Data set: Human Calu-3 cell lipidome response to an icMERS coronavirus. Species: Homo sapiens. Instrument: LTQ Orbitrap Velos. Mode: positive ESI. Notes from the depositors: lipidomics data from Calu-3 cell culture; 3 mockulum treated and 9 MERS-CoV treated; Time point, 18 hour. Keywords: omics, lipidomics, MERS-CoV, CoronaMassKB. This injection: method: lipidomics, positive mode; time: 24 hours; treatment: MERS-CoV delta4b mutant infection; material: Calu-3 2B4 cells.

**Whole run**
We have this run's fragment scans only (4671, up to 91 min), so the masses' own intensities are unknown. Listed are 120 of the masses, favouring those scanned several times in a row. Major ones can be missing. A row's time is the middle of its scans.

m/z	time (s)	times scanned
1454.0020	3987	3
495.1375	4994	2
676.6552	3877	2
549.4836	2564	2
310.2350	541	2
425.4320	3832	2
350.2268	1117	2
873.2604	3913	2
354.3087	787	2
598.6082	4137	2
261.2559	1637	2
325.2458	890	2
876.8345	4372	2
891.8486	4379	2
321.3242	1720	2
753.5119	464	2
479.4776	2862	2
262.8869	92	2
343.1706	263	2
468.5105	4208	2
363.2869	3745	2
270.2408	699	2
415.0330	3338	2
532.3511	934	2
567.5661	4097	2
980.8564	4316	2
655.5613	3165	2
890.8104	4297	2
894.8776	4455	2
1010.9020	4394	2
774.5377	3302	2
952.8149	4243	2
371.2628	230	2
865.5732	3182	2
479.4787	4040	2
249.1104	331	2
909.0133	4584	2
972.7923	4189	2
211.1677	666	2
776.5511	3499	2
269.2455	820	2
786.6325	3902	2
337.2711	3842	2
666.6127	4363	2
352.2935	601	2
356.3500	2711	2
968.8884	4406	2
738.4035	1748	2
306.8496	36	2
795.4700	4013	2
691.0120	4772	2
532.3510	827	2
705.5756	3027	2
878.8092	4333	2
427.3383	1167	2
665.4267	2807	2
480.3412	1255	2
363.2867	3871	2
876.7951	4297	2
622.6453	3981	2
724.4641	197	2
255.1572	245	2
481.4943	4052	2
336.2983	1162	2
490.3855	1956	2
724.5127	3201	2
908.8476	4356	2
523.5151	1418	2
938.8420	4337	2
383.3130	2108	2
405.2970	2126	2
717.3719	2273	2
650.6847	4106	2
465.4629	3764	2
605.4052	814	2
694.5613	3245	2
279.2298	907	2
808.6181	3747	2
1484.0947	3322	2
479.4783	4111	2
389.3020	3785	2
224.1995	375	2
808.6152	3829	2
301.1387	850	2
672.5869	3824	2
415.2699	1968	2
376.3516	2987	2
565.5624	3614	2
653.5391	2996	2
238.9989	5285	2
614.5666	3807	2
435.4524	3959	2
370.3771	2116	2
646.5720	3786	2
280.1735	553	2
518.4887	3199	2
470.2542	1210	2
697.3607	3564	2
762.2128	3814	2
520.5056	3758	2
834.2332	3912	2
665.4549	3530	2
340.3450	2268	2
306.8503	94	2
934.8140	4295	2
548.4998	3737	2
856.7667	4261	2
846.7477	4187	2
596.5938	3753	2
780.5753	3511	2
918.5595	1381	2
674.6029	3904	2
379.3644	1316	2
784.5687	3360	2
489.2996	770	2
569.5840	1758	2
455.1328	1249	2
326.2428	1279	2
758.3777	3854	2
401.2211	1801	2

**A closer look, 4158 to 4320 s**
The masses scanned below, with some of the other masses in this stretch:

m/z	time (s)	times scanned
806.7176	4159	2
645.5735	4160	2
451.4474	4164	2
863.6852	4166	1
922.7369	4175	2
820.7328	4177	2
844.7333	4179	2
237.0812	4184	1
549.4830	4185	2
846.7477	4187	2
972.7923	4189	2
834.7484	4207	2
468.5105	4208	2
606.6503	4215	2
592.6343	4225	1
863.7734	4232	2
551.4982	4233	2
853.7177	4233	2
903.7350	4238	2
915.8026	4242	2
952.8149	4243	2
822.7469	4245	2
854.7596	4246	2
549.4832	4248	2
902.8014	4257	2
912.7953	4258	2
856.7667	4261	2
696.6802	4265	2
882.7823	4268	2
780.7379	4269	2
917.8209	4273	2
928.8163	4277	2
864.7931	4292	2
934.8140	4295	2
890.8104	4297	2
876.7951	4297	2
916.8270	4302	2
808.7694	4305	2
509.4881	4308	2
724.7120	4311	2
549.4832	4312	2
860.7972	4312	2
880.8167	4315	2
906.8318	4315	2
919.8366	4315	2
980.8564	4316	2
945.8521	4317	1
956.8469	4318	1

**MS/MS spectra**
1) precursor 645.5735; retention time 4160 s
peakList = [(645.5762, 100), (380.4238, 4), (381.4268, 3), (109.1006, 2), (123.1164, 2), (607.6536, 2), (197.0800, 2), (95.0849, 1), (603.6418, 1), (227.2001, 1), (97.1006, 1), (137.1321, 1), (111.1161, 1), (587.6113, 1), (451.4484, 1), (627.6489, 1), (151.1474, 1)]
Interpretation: Tentative composition C40H78NaO4+. Another ion of the same compound would help confirm this.

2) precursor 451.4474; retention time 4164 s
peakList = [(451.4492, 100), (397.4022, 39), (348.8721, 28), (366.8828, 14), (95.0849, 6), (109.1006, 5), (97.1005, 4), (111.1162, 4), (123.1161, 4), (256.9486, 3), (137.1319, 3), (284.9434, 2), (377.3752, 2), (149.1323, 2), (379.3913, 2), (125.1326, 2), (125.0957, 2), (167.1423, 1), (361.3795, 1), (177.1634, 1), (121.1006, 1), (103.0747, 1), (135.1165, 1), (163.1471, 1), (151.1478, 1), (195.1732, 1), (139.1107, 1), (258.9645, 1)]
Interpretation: Small ions: 149.1323 C11H17+, 137.1319 C10H17+, 123.1161 C9H15+, 111.1162 C8H15+, 109.1006 C8H13+, 97.1005 C7H13+, 95.0849 C7H11+. No formula scored well. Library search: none.

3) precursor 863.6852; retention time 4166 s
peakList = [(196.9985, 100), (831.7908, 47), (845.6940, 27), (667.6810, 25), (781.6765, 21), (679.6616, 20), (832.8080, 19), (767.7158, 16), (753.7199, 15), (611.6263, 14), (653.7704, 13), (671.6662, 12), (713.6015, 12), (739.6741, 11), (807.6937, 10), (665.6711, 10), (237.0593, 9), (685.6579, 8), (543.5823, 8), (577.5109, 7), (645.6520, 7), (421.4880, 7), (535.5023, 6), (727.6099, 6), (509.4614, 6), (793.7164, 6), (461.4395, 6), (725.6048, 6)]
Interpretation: Tentative composition C59H91O4+. Some main peaks are unassigned, so the spectrum may be mixed.

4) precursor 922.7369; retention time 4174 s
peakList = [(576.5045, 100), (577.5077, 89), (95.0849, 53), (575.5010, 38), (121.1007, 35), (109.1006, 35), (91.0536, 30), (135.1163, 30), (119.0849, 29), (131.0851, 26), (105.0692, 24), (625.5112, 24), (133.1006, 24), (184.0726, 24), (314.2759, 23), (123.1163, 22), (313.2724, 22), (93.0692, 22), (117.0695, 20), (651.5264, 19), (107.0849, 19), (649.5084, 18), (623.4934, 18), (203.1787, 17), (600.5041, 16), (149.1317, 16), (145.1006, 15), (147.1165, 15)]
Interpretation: Small ions: 149.1317 C11H17+, 147.1165 C11H15+, 145.1006 C11H13+, 135.1163 C10H15+, 133.1006 C10H13+, 131.0851 C10H11+, 123.1163 C9H15+, 121.1007 C9H13+, 119.0849 C9H11+, 117.0695 C9H9+, 109.1006 C8H13+, 107.0849 C8H11+, 105.0692 C8H9+, 95.0849 C7H11+, 93.0692 C7H9+, 91.0536 C7H7+. Possible markers: 91.0536 (benzyl or tropylium). No formula scored well. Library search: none.

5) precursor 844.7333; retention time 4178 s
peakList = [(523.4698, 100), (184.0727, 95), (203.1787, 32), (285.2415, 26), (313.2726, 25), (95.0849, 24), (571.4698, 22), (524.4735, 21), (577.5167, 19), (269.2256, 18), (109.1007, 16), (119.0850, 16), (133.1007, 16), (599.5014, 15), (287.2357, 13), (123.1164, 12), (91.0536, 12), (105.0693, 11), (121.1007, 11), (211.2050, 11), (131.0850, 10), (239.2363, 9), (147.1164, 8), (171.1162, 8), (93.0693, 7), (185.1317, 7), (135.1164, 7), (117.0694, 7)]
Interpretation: [M+NH4]+ of TG 50:4, C53H94O6 (rule-based lipid annotation).
Fragment ions:
91.0536 C7H7+
93.0693 C7H9+
95.0849 C7H11+
105.0693 C8H9+
109.1007 C8H13+
117.0694 C9H9+
119.0850 C9H11+
121.1007 C9H13+
123.1164 C9H15+
131.0850 C10H11+
133.1007 C10H13+
135.1164 C10H15+
147.1164 C11H15+
171.1162 C13H15+
185.1317 C14H17+
203.1787 C15H23+
211.2050 C14H27O+
239.2363 C16H31O+
269.2256 C20H29+
285.2415 C17H33O3+
287.2357 C20H31O+
313.2726 C19H37O3+
523.4698 C33H63O4+
571.4698 C37H63O4+
577.5167 C37H69O4+
599.5014 C39H67O4+

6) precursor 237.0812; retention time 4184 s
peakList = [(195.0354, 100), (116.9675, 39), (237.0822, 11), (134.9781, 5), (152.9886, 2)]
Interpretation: Reads as inorganic or metal-containing ion.

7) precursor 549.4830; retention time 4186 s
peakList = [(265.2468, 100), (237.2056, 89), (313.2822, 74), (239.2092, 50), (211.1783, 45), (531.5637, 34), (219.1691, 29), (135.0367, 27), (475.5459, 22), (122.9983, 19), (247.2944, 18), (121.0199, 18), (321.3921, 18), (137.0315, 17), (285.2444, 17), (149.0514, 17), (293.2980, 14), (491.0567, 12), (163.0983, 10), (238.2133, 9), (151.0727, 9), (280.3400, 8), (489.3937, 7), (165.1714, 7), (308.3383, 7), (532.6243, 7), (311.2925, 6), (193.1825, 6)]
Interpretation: Composition C35H65O4+; not identified further. A better scan would help confirm this.

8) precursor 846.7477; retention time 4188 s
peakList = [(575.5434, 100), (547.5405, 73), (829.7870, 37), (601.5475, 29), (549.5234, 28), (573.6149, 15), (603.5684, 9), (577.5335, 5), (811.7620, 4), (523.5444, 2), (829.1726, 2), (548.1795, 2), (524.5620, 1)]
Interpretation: Tentative composition C53H100NO6+. A better scan would help confirm this.

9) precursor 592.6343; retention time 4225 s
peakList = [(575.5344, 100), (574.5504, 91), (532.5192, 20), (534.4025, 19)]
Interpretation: Composition C40H82NO+; not identified further. A better scan would help confirm this.

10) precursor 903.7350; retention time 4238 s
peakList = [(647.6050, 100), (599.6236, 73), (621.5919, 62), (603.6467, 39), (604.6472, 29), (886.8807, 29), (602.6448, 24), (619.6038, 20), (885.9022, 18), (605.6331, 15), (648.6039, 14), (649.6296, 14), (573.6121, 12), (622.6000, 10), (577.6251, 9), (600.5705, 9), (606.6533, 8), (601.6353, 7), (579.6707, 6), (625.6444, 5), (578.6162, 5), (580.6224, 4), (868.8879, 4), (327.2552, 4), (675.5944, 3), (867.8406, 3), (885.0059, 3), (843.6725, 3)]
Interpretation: Composition C57H100NaO6+; not identified further. A better scan would help confirm this.

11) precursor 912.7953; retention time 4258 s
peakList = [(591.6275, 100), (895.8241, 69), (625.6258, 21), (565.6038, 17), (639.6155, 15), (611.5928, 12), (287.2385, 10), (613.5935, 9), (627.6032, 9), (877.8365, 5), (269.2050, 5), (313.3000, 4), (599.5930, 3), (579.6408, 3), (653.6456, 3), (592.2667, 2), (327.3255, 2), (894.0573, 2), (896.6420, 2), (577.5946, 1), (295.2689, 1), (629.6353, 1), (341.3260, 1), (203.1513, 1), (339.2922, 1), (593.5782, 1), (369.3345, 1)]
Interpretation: Composition C58H106NO6+; not identified further. Likely class: Glycerolipids.
Fragment ions:
611.5928 C39H79O4+
625.6258 C44H81O+
627.6032 C43H79O2+

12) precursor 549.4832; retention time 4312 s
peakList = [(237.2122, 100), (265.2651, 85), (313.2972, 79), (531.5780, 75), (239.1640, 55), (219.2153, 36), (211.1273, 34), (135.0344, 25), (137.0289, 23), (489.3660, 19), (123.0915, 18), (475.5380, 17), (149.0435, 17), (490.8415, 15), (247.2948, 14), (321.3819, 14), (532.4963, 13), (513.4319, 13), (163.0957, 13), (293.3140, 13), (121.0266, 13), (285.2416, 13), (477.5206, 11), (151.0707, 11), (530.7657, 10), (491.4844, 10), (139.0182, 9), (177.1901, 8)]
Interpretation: Composition C35H65O4+; not identified further. A better scan would help confirm this.

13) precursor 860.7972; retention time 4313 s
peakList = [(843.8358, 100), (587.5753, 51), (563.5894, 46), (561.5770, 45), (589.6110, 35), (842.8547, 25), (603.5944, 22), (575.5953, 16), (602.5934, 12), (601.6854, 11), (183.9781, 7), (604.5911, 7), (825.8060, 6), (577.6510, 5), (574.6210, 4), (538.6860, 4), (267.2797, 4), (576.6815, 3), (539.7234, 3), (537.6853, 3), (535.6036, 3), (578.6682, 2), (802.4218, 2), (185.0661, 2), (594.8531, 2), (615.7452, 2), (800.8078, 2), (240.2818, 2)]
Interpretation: Tentative composition C55H106NO5+. A better scan would help confirm this.

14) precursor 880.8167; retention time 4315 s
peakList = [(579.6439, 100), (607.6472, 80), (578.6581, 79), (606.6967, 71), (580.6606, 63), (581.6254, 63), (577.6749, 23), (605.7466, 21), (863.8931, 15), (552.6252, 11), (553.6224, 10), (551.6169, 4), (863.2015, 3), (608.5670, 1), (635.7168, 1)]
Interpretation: Tentative composition C55H108NO6+. What was isolated is the M+2 isotope of that ion.

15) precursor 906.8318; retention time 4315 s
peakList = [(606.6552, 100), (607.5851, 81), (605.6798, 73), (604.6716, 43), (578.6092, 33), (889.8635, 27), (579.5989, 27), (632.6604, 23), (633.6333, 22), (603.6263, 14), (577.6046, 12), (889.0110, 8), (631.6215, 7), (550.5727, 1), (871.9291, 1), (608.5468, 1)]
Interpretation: Tentative composition C57H110NO6+. What was isolated is the M+2 isotope of that ion.

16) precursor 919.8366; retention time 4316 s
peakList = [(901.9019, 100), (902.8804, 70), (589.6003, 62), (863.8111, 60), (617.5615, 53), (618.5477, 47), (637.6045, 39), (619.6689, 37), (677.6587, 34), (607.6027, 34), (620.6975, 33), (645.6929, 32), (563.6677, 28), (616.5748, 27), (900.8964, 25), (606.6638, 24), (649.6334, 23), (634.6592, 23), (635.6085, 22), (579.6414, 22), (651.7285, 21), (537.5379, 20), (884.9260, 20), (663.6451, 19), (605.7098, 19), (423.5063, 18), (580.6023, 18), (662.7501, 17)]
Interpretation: Tentative composition C57H111N2O6+. Another ion of the same compound would help confirm this.

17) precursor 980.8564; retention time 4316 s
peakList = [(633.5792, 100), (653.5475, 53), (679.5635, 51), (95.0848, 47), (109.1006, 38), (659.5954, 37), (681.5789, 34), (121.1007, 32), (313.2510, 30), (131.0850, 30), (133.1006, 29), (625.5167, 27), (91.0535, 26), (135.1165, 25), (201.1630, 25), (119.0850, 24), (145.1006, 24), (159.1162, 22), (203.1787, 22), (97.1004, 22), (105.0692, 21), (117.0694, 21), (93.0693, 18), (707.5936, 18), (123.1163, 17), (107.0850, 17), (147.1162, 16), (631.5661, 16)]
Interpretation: triacylglycerol; TG 60:6; C63H110O6; [M+NH4]+.
Fragment ions:
91.0535 C7H7+
93.0693 C7H9+
95.0848 C7H11+
97.1004 C7H13+
105.0692 C8H9+
107.0850 C8H11+
109.1006 C8H13+
117.0694 C9H9+
119.0850 C9H11+
121.1007 C9H13+
123.1163 C9H15+
131.0850 C10H11+
133.1006 C10H13+
135.1165 C10H15+
145.1006 C11H13+
147.1162 C11H15+
159.1162 C12H15+
201.1630 C15H21+
203.1787 C15H23+
313.2510 C22H33O+
625.5167 C41H69O4+
633.5792 C41H77O4+
653.5475 C43H73O4+
659.5954 C43H79O4+
679.5635 C45H75O4+
681.5789 C45H77O4+
707.5936 C47H79O4+

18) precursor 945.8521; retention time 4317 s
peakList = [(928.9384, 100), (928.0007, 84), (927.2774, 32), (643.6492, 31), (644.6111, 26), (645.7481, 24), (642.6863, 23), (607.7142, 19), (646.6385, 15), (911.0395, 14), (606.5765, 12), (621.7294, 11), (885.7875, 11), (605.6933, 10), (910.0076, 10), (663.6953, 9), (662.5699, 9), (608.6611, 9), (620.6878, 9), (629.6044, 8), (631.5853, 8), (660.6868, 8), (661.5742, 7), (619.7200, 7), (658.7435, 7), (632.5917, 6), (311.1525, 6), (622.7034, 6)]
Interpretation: Tentative composition C59H113N2O6+. Another ion of the same compound would help confirm this.

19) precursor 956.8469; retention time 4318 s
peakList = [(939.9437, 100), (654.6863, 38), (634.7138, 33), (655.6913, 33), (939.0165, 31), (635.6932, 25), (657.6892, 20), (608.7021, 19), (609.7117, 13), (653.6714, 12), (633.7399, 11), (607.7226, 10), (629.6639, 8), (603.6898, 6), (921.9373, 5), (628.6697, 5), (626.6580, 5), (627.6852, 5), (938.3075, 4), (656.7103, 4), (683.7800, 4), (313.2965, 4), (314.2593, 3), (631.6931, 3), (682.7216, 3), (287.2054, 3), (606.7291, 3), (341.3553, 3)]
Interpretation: Tentative composition C61H112NO6+. What was isolated is the M+2 isotope of that ion.

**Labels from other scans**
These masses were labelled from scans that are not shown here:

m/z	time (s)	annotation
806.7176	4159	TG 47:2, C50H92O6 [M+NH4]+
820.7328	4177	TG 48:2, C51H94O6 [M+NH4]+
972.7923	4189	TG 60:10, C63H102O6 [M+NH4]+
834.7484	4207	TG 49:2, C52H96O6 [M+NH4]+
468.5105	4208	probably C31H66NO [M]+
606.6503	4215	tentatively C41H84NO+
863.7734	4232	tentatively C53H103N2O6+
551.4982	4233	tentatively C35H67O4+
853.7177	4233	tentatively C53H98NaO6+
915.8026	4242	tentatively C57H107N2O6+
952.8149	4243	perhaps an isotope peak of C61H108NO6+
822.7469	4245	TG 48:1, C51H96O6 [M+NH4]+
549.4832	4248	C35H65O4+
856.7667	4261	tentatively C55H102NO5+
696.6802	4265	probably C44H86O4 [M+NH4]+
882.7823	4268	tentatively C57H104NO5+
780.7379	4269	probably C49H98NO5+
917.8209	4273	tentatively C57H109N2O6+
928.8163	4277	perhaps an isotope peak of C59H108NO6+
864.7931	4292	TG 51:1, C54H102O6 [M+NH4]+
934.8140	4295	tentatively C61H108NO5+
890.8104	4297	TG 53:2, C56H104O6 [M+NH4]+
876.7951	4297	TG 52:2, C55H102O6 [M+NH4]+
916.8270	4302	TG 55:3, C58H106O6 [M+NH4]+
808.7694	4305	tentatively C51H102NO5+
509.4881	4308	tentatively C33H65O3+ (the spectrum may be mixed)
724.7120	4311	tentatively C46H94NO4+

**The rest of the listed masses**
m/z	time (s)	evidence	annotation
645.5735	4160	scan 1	tentatively C40H78NaO4+
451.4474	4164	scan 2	unknown
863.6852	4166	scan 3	tentatively C59H91O4+ (the spectrum may be mixed)
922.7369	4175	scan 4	unknown
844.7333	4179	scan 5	TG 50:4, C53H94O6 [M+NH4]+
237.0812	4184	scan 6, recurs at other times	probably an inorganic or metal-containing ion (perhaps background, or a peak's tail)
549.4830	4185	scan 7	probably C35H65O4+
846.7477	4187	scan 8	tentatively C53H100NO6+
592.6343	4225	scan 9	probably C40H82NO+
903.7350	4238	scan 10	probably C57H100NaO6+
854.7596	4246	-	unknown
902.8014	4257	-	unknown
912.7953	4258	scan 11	C58H106NO6+
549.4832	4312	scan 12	probably C35H65O4+
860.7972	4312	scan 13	tentatively C55H106NO5+
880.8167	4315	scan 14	perhaps an isotope peak of C55H108NO6+
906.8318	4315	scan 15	perhaps an isotope peak of C57H110NO6+
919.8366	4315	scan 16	tentatively C57H111N2O6+
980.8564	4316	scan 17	TG 60:6, C63H110O6 [M+NH4]+
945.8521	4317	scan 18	tentatively C59H113N2O6+
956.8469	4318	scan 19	perhaps an isotope peak of C61H112NO6+